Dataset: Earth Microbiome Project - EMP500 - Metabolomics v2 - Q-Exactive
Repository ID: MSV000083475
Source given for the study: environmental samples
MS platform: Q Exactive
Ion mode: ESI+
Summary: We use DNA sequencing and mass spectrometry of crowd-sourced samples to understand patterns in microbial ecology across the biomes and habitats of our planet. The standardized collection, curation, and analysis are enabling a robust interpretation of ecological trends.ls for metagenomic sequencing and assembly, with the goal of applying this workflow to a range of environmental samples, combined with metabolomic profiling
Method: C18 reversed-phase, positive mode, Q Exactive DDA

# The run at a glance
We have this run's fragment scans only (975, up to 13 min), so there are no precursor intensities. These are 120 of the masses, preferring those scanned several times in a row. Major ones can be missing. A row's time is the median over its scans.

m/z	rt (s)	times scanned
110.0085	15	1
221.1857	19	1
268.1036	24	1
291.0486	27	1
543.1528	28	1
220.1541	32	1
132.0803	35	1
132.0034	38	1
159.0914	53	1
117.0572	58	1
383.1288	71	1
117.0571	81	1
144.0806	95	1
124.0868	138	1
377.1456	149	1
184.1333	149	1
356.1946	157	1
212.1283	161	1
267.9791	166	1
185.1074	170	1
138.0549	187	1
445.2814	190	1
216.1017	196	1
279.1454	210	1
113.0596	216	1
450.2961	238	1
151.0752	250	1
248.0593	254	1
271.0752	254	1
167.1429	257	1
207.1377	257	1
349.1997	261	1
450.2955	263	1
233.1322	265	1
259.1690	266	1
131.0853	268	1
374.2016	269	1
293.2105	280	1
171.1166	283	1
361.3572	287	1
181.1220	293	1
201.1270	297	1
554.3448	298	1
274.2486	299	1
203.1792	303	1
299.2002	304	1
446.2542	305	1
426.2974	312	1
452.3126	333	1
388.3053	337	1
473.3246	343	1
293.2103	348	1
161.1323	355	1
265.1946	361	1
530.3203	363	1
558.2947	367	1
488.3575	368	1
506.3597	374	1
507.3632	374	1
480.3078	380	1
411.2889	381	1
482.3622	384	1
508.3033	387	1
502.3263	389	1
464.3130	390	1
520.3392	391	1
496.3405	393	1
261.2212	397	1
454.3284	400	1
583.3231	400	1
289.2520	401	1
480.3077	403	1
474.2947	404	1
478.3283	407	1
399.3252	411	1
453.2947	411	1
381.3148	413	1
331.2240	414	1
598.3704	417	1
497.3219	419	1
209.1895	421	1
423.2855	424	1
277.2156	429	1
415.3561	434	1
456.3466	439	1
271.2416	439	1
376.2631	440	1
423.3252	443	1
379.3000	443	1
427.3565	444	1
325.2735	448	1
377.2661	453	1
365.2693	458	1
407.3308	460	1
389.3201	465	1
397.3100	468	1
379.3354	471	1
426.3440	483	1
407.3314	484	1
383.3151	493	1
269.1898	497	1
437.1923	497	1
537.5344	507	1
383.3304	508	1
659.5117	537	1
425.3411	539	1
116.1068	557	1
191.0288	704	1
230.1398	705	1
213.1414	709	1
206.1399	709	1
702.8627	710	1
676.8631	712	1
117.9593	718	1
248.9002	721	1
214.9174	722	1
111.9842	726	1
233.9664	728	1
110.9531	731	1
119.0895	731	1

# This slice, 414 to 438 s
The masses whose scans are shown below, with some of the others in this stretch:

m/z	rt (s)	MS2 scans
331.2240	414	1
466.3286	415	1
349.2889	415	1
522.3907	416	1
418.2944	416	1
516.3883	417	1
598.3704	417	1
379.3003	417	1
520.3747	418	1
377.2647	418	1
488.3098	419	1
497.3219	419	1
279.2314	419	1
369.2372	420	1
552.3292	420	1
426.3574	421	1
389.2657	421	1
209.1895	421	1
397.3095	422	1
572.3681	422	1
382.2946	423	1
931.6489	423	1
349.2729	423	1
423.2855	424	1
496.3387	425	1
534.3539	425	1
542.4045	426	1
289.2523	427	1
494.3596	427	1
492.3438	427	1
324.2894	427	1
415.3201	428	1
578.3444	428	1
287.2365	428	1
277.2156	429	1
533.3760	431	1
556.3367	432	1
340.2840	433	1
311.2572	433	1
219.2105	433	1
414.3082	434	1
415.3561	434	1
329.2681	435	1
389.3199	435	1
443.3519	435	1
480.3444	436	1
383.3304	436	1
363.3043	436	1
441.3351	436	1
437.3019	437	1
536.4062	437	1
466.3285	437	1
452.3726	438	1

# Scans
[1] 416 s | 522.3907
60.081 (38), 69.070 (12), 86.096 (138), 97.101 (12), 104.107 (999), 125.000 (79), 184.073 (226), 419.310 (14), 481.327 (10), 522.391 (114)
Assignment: Lipid LPC O-19:1 (C27H56NO6P, [M+H]+); chains and positions are not fixed. (p = 0.95).
Assigned peaks: 86.096: C5H12N+; 104.107: C5H14NO+; 125.000: C2H6O4P+; 184.073: C5H15NO4P+; 522.391: C27H57NO6P+ (precursor)

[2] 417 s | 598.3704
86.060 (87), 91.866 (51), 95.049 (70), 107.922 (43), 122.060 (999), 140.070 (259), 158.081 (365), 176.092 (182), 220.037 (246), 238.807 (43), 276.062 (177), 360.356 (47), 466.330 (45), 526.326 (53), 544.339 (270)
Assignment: Tentative formulas, best first: C28H57NO10P+, score 0.69; C33H53NNaO7+, score 0.31. Assuming C28H57NO10P+: assigned ions: 544.339 C28H51NO7P+, 466.330 C23H49NO6P+, 276.062 C10H15NO6P+, 220.037 C7H11NO5P+, 176.092 C7H14NO4+, 158.081 C7H12NO3+, 140.070 C7H10NO2+, 122.060 C7H8NO+, 95.049 C6H7O+, 86.060 C4H8NO+. Mass differences fit 3 H2O to 544.339.

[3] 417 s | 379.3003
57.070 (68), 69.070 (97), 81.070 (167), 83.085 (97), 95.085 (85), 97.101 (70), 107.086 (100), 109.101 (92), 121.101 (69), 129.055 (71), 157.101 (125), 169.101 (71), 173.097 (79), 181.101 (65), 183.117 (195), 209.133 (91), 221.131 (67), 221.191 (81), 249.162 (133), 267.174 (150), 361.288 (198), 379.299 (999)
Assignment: Small ions: 169.101 C13H13+, 157.101 C12H13+, 129.055 C6H9O3+, 121.101 C9H13+, 109.101 C8H13+, 107.086 C8H11+, 97.101 C7H13+, 95.085 C7H11+, 83.085 C6H11+, 81.070 C6H9+, 69.070 C5H9+, 57.070 C4H9+.

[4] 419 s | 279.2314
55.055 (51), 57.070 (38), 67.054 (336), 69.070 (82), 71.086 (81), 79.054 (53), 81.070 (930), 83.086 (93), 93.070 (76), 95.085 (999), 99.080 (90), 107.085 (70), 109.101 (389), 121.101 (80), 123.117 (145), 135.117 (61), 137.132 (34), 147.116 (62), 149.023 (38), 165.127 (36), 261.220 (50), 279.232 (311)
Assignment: The ion is C18H31O2+. (p = 1.00). Class: Fatty Acyls.
Assigned peaks: 55.055: C4H7+; 67.054: C5H7+; 69.070: C5H9+; 71.086: C5H11+; 79.054: C6H7+; 81.070: C6H9+; 83.086: C6H11+; 93.070: C7H9+; 95.085: C7H11+; 99.080: C6H11O+; 107.085: C8H11+; 109.101: C8H13+; 121.101: C9H13+; 123.117: C9H15+; 135.117: C10H15+; 147.116: C11H15+; 261.220: C18H29O+ loss of H2O; 279.232: C18H31O2+ (precursor)

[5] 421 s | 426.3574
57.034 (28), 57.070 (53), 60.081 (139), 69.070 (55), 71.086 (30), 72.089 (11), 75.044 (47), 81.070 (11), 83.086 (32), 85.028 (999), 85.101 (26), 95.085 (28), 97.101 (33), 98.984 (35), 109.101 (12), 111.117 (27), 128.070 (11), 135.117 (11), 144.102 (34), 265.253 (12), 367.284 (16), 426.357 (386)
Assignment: The ion is C25H48NO4+. (p = 1.00). Class: Fatty Acyls.
Assigned peaks: 57.070: C4H9+; 60.081: C3H10N+; 69.070: C5H9+; 75.044: C3H7O2+; 85.028: C4H5O2+; 426.357: C25H48NO4+ (precursor)

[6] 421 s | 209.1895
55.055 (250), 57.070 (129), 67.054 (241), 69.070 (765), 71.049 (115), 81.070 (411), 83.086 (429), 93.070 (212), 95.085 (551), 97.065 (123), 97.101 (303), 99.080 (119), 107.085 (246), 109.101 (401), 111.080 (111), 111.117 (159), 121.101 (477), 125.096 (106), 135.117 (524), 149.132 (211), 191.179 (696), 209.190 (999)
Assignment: The ion is C14H25O+. (p = 1.00). Class: Fatty Acyls.
Assigned peaks: 55.055: C4H7+; 57.070: C4H9+; 67.054: C5H7+; 69.070: C5H9+; 71.049: C4H7O+; 81.070: C6H9+; 83.086: C6H11+; 93.070: C7H9+; 95.085: C7H11+; 97.065: C6H9O+; 97.101: C7H13+; 99.080: C6H11O+; 107.085: C8H11+; 109.101: C8H13+; 111.080: C7H11O+ loss of C7H14; 111.117: C8H15+ loss of C6H10O; 121.101: C9H13+ loss of C5H12O; 125.096: C8H13O+ loss of C6H12; 135.117: C10H15+ loss of C4H10O; 149.132: C11H17+ loss of C3H8O; 191.179: C14H23+ loss of H2O; 209.190: C14H25O+ (precursor)

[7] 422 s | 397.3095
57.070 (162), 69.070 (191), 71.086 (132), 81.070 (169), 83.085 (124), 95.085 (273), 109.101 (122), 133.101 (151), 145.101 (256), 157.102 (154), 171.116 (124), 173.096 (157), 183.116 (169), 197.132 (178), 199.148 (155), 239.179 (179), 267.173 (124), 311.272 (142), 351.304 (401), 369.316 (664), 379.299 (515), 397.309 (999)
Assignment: The ion is C27H41O2+. (p = 1.00). Class: Steroids and steroid derivatives.
Assigned peaks: 57.070: C4H9+; 69.070: C5H9+; 71.086: C5H11+; 81.070: C6H9+; 83.085: C6H11+; 95.085: C7H11+; 109.101: C8H13+; 133.101: C10H13+; 145.101: C11H13+; 157.102: C12H13+; 171.116: C13H15+; 173.096: C12H13O+; 183.116: C14H15+; 197.132: C15H17+; 199.148: C15H19+; 239.179: C18H23+; 267.173: C19H23O+; 351.304: C26H39+ loss of CH2O2; 369.316: C26H41O+ loss of CO; 379.299: C27H39O+ loss of H2O; 397.309: C27H41O2+ (precursor)

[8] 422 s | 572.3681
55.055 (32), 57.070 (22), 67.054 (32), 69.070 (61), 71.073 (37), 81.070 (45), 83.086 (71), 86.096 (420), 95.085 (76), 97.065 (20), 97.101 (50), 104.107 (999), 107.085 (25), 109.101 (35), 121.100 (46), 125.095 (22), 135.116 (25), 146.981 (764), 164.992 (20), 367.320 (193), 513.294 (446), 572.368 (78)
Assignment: Likely formula C28H56NO7P ([M+Na]+, ion C28H56NNaO7P+). (p = 0.97). Class: Glycerophospholipids.
Assigned peaks: 69.070: C5H9+; 81.070: C6H9+; 83.086: C6H11+; 86.096: C5H12N+; 95.085: C7H11+; 97.101: C7H13+; 104.107: C5H14NO+; 121.100: C9H13+; 146.981: C2H5NaO4P+; 367.320: C23H43O3+; 513.294: C25H47NaO7P+ loss of C3H9N; 572.368: C28H56NNaO7P+ (precursor)

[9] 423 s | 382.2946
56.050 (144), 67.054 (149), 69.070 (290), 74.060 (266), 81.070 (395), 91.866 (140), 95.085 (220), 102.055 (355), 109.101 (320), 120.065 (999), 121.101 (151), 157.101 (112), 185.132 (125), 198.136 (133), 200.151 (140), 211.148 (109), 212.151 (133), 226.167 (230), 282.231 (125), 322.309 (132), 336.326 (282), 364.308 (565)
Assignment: The ion is C22H40NO4+. (p = 0.99). Class: Carboxylic acids and derivatives.
Assigned peaks: 56.050: C3H6N+; 67.054: C5H7+; 69.070: C5H9+; 74.060: C3H8NO+; 81.070: C6H9+; 95.085: C7H11+; 102.055: C4H8NO2+; 109.101: C8H13+; 120.065: C4H10NO3+; 121.101: C9H13+; 157.101: C12H13+; 185.132: C14H17+

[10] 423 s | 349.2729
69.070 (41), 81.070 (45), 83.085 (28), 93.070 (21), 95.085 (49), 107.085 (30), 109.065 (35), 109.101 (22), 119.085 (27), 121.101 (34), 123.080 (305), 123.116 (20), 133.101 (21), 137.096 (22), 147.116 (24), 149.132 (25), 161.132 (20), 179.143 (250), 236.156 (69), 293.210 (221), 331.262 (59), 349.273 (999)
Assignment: The ion is C22H37O3+. (p = 1.00).
Assigned peaks: 69.070: C5H9+; 81.070: C6H9+; 83.085: C6H11+; 93.070: C7H9+; 95.085: C7H11+; 107.085: C8H11+; 109.065: C7H9O+; 109.101: C8H13+; 119.085: C9H11+; 121.101: C9H13+; 123.080: C8H11O+; 123.116: C9H15+; 133.101: C10H13+; 137.096: C9H13O+; 147.116: C11H15+; 149.132: C11H17+; 161.132: C12H17+; 179.143: C12H19O+; 293.210: C18H29O3+ loss of C4H8; 331.262: C22H35O2+ loss of H2O; 349.273: C22H37O3+ (precursor)

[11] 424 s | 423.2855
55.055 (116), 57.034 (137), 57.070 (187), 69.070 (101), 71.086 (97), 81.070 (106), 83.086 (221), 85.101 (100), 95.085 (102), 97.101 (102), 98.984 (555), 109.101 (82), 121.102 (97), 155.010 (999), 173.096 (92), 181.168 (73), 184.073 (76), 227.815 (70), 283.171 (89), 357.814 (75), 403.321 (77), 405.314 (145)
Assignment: Probably LPA O-18:1, C21H43O6P, as [M+H]+. (p = 0.71).
Assigned peaks: 55.055: C4H7+; 57.034: C3H5O+; 57.070: C4H9+; 69.070: C5H9+; 71.086: C5H11+; 81.070: C6H9+; 83.086: C6H11+; 85.101: C6H13+; 95.085: C7H11+; 97.101: C7H13+; 98.984: H4O4P+; 109.101: C8H13+; 121.102: C9H13+; 155.010: C3H8O5P+; 173.096: C12H13O+

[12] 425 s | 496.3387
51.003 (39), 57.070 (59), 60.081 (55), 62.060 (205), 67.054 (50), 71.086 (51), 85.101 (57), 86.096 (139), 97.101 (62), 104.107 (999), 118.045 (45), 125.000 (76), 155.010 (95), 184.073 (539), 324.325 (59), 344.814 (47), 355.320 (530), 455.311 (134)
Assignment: The ion is C24H51NO7P+. (p = 1.00). Class: Glycerophospholipids.
Assigned peaks: 57.070: C4H9+; 60.081: C3H10N+; 62.060: C2H8NO+; 67.054: C5H7+; 71.086: C5H11+; 85.101: C6H13+; 86.096: C5H12N+; 97.101: C7H13+; 104.107: C5H14NO+; 125.000: C2H6O4P+; 155.010: C3H8O5P+; 184.073: C5H15NO4P+; 324.325: C21H42NO+; 355.320: C22H43O3+

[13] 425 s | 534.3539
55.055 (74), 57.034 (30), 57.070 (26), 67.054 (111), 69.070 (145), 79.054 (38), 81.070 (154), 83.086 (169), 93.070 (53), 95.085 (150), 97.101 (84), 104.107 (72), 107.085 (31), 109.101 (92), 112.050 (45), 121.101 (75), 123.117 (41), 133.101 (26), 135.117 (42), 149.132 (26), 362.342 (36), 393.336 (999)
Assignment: lysophosphatidylethanolamine; LPE 22:2; C27H52NO7P; [M+H]+. Double-bond position and branching are not determined.
Assigned peaks: 55.055: C4H7+; 67.054: C5H7+; 69.070: C5H9+; 81.070: C6H9+; 83.086: C6H11+; 93.070: C7H9+; 95.085: C7H11+; 97.101: C7H13+; 109.101: C8H13+; 121.101: C9H13+; 123.117: C9H15+; 135.117: C10H15+; 393.336: C25H45O3+

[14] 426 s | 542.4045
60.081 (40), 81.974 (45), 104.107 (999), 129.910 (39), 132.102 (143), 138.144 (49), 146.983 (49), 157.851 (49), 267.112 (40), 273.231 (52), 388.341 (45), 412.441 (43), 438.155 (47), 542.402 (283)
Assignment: Tentative formulas, best first: C30H56NO7+, score 0.61. Assuming C30H56NO7+: fragments: 388.341 C22H46NO4+, 132.102 C6H14NO2+, 104.107 C5H14NO+.

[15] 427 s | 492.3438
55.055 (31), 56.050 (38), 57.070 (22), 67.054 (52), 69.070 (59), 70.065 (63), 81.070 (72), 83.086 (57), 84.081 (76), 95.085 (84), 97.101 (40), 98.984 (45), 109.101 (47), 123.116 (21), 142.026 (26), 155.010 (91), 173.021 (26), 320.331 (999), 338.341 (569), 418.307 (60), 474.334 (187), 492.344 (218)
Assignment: Lipid LPE O-20:2 (C25H50NO6P, [M+H]+); chains and positions are not fixed. (p = 0.93).
Assigned peaks: 67.054: C5H7+; 69.070: C5H9+; 70.065: C4H8N+; 81.070: C6H9+; 83.086: C6H11+; 84.081: C5H10N+; 95.085: C7H11+; 97.101: C7H13+; 98.984: H4O4P+; 109.101: C8H13+; 155.010: C3H8O5P+; 320.331: C22H42N+; 338.341: C22H44NO+; 418.307: C22H45NO4P+ loss of C3H6O2; 474.334: C25H49NO5P+ loss of H2O; 492.344: C25H51NO6P+ (precursor)

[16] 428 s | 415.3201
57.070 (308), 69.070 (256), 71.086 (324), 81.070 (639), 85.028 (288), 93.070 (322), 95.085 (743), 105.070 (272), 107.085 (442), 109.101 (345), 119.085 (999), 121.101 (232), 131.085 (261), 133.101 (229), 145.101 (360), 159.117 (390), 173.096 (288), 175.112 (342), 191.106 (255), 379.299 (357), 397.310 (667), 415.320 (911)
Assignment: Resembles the [M+H-H2O]+ spectrum of cholestan-6-oxo-3,5-diol (LMST01010126) (CC(C)CCCC(C)C1CCC2C3CC(=O)C4(O)CC(O)CCC4(C)C3CCC12C, m/z 401.3414); the precursor differs by +O -H2. Ion formula C27H43O3+. Treat the relationship as a lead only.
Assigned peaks: 57.070: C4H9+; 69.070: C5H9+; 71.086: C5H11+; 81.070: C6H9+; 93.070: C7H9+; 95.085: C7H11+; 105.070: C8H9+; 107.085: C8H11+; 109.101: C8H13+; 119.085: C9H11+; 121.101: C9H13+; 131.085: C10H11+; 133.101: C10H13+; 145.101: C11H13+; 159.117: C12H15+; 173.096: C12H13O+; 175.112: C12H15O+; 379.299: C27H39O+ loss of 2 H2O; 397.310: C27H41O2+ loss of H2O; 415.320: C27H43O3+ (precursor)

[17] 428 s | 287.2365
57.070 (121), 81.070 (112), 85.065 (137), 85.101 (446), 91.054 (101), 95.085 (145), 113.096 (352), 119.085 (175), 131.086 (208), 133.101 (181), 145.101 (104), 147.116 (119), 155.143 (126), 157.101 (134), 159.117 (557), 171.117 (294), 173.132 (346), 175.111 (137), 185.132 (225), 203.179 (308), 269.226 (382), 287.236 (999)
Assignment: The ion is C20H31O+. (p = 0.99).
Assigned peaks: 57.070: C4H9+; 81.070: C6H9+; 85.065: C5H9O+; 85.101: C6H13+; 91.054: C7H7+; 95.085: C7H11+; 113.096: C7H13O+; 119.085: C9H11+; 131.086: C10H11+; 133.101: C10H13+; 145.101: C11H13+; 147.116: C11H15+; 155.143: C10H19O+; 157.101: C12H13+; 159.117: C12H15+; 171.117: C13H15+; 173.132: C13H17+; 175.111: C12H15O+; 185.132: C14H17+; 203.179: C15H23+ loss of C5H8O; 269.226: C20H29+ loss of H2O; 287.236: C20H31O+ (precursor)

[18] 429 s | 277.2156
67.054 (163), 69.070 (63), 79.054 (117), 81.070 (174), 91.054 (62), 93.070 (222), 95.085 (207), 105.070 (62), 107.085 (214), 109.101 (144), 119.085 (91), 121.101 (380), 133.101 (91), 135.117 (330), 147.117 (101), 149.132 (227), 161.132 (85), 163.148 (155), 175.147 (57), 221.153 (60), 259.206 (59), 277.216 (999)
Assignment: The ion is C18H29O2+. (p = 1.00).
Assigned peaks: 67.054: C5H7+; 69.070: C5H9+; 79.054: C6H7+; 81.070: C6H9+; 91.054: C7H7+; 93.070: C7H9+; 95.085: C7H11+; 105.070: C8H9+; 107.085: C8H11+; 109.101: C8H13+; 119.085: C9H11+; 121.101: C9H13+; 133.101: C10H13+; 135.117: C10H15+; 147.117: C11H15+; 149.132: C11H17+; 161.132: C12H17+; 163.148: C12H19+; 175.147: C13H19+; 221.153: C14H21O2+ loss of C4H8; 259.206: C18H27O+ loss of H2O; 277.216: C18H29O2+ (precursor)

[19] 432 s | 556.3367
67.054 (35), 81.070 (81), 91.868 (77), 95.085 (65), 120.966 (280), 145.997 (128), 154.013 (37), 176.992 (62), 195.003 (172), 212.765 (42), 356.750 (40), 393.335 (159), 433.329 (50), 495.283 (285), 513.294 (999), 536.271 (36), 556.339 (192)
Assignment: Probably LPE 22:2, C27H52NO7P, as [M+Na]+. (p = 0.81).
Assigned peaks: 81.070: C6H9+; 95.085: C7H11+; 145.997: C2H6NNaO3P+; 176.992: C3H7NaO5P+; 195.003: C3H9NaO6P+; 393.335: C25H45O3+; 433.329: C25H46NaO4+; 495.283: C25H45NaO6P+ loss of C2H7NO; 513.294: C25H47NaO7P+ loss of C2H5N; 556.339: C27H52NNaO7P+ (precursor)

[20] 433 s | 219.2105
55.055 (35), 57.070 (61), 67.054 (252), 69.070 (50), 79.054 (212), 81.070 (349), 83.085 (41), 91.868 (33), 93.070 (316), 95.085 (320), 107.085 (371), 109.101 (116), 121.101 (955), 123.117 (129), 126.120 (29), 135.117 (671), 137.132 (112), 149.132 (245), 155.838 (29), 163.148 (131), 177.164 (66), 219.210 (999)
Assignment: The ion is C16H27+. (p = 1.00).
Assigned peaks: 57.070: C4H9+; 67.054: C5H7+; 69.070: C5H9+; 79.054: C6H7+; 81.070: C6H9+; 83.085: C6H11+; 93.070: C7H9+; 95.085: C7H11+; 107.085: C8H11+; 109.101: C8H13+; 121.101: C9H13+ loss of C7H14; 123.117: C9H15+ loss of C7H12; 135.117: C10H15+ loss of C6H12; 137.132: C10H17+ loss of C6H10; 149.132: C11H17+ loss of C5H10; 163.148: C12H19+ loss of C4H8; 177.164: C13H21+ loss of C3H6; 219.210: C16H27+ (precursor)

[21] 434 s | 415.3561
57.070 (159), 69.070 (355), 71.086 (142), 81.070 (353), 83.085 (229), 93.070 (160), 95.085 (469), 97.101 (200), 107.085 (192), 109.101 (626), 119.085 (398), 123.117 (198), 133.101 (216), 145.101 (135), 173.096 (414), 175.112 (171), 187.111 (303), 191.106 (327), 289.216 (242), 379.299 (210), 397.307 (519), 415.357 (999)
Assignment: The ion is C28H47O2+. (p = 0.93).
Possible structures for C28H46O2 [M+H]+ (probability): CC(C)C(C)CCC(C)C1CCC2C3C(C=O)=C4CC(O)CCC4(C)C3CCC12C 22%; 7-Ketocampesterol, CC(C)C(C)CCC(C)C1CCC2C3C(=O)C=C4CC(O)CCC4(C)C3CCC12C 8%; C=C1C(=CC=C2CCCC3(C)C2CCC3C(C)CCC(C)C(C)C)CC(O)CC1O 7%; something else 63%
Assigned peaks: 57.070: C4H9+; 69.070: C5H9+; 71.086: C5H11+; 81.070: C6H9+; 83.085: C6H11+; 93.070: C7H9+; 95.085: C7H11+; 97.101: C7H13+; 107.085: C8H11+; 109.101: C8H13+; 119.085: C9H11+; 123.117: C9H15+; 133.101: C10H13+; 145.101: C11H13+; 173.096: C12H13O+; 175.112: C12H15O+; 187.111: C13H15O+; 191.106: C12H15O2+; 289.216: C19H29O2+; 415.357: C28H47O2+ (precursor)

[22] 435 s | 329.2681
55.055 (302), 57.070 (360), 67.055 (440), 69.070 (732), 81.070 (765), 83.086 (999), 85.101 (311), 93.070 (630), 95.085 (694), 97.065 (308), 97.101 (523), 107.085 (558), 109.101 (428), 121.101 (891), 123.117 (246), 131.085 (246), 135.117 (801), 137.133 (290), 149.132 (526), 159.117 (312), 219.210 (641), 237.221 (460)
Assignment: Lipid MG 16:1 (C19H36O4, [M+H]+); chains and positions are not fixed. (p = 0.95).
Assigned peaks: 55.055: C4H7+; 57.070: C4H9+; 67.055: C5H7+; 69.070: C5H9+; 81.070: C6H9+; 83.086: C6H11+; 85.101: C6H13+; 93.070: C7H9+; 95.085: C7H11+; 97.065: C6H9O+; 97.101: C7H13+; 107.085: C8H11+; 109.101: C8H13+; 121.101: C9H13+; 123.117: C9H15+; 131.085: C10H11+; 135.117: C10H15+; 137.133: C10H17+; 149.132: C11H17+; 159.117: C12H15+; 219.210: C16H27+; 237.221: C16H29O+ loss of C3H8O3

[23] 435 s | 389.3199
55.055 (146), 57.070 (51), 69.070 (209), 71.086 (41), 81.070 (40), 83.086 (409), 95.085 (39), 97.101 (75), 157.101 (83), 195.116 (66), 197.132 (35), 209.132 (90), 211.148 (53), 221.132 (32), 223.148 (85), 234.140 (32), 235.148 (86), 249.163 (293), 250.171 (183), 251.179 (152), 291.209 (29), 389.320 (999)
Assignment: Best ion formula, uncertain: C29H41+. (p = 0.78).
Assigned peaks: 55.055: C4H7+; 57.070: C4H9+; 69.070: C5H9+; 71.086: C5H11+; 81.070: C6H9+; 83.086: C6H11+; 95.085: C7H11+; 97.101: C7H13+; 157.101: C12H13+; 195.116: C15H15+; 197.132: C15H17+; 209.132: C16H17+; 211.148: C16H19+; 221.132: C17H17+; 223.148: C17H19+; 235.148: C18H19+; 249.163: C19H21+; 250.171: C19H22+•; 251.179: C19H23+; 389.320: C29H41+ (precursor)

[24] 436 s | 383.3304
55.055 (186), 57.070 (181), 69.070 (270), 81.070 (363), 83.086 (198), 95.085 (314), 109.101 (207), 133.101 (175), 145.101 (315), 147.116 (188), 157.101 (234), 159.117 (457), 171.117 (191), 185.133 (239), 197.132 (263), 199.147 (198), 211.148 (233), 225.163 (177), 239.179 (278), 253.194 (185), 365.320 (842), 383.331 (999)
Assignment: The ion is C27H43O+. (p = 1.00). Class: Steroids and steroid derivatives.
Assigned peaks: 55.055: C4H7+; 57.070: C4H9+; 69.070: C5H9+; 81.070: C6H9+; 83.086: C6H11+; 95.085: C7H11+; 109.101: C8H13+; 133.101: C10H13+; 145.101: C11H13+; 147.116: C11H15+; 157.101: C12H13+; 159.117: C12H15+; 171.117: C13H15+; 185.133: C14H17+; 197.132: C15H17+; 199.147: C15H19+; 211.148: C16H19+; 225.163: C17H21+; 239.179: C18H23+; 253.194: C19H25+; 365.320: C27H41+ loss of H2O; 383.331: C27H43O+ (precursor)

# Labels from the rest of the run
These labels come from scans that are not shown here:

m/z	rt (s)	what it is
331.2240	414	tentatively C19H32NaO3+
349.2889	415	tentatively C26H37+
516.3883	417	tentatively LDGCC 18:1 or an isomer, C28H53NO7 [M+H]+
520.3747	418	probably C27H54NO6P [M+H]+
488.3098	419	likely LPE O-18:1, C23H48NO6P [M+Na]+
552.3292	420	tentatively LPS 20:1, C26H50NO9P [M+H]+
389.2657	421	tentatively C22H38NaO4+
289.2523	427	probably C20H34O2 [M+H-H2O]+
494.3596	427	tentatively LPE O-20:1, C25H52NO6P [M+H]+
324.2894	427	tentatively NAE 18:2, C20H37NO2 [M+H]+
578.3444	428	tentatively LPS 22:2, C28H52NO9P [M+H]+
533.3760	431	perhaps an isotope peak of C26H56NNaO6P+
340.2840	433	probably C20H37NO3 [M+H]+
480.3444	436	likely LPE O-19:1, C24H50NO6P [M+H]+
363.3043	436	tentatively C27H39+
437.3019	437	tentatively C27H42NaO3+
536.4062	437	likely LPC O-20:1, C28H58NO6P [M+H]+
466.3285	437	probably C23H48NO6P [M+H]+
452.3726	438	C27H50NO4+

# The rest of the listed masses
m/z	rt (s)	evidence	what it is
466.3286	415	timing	probably [M+H]+ of the molecule that gives 488.3098 (likely LPE O-18:1)
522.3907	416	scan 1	LPC O-19:1, C27H56NO6P [M+H]+
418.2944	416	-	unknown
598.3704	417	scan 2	unknown
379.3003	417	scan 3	unknown
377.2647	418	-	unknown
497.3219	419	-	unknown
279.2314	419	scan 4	C18H31O2+
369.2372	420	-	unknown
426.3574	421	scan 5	C25H48NO4+
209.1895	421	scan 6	C14H25O+
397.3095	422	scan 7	C27H41O2+
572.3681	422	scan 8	probably C28H56NO7P [M+Na]+
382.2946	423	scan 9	C22H40NO4+
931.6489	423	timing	probably [2M+H]+ of the molecule that gives 488.3098 (likely LPE O-18:1)
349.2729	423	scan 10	C22H37O3+
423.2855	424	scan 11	likely LPA O-18:1, C21H43O6P [M+H]+
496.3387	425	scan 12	C24H51NO7P+
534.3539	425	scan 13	LPE 22:2, C27H52NO7P [M+H]+
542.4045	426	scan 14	unknown
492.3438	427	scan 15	LPE O-20:2, C25H50NO6P [M+H]+
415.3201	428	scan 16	C27H43O3+
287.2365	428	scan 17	C20H31O+
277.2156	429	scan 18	C18H29O2+
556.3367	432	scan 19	likely LPE 22:2, C27H52NO7P [M+Na]+
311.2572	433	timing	probably [M+H-H2O]+ of the molecule that gives 329.2681 (MG 16:1)
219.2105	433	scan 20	C16H27+
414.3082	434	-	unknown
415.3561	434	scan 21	C28H47O2+
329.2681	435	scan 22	MG 16:1, C19H36O4 [M+H]+
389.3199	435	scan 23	tentatively C29H41+
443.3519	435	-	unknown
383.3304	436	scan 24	C27H43O+
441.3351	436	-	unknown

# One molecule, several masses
- At 419 s, 3 masses probably come from one molecule, likely LPE O-18:1 (C23H48NO6P): 488.3098 [M+Na]+, 466.3286 [M+H]+ and 931.6489 [2M+H]+.
- At 435 s, 2 masses probably come from one molecule, MG 16:1 (C19H36O4): 329.2681 [M+H]+ and 311.2572 [M+H-H2O]+.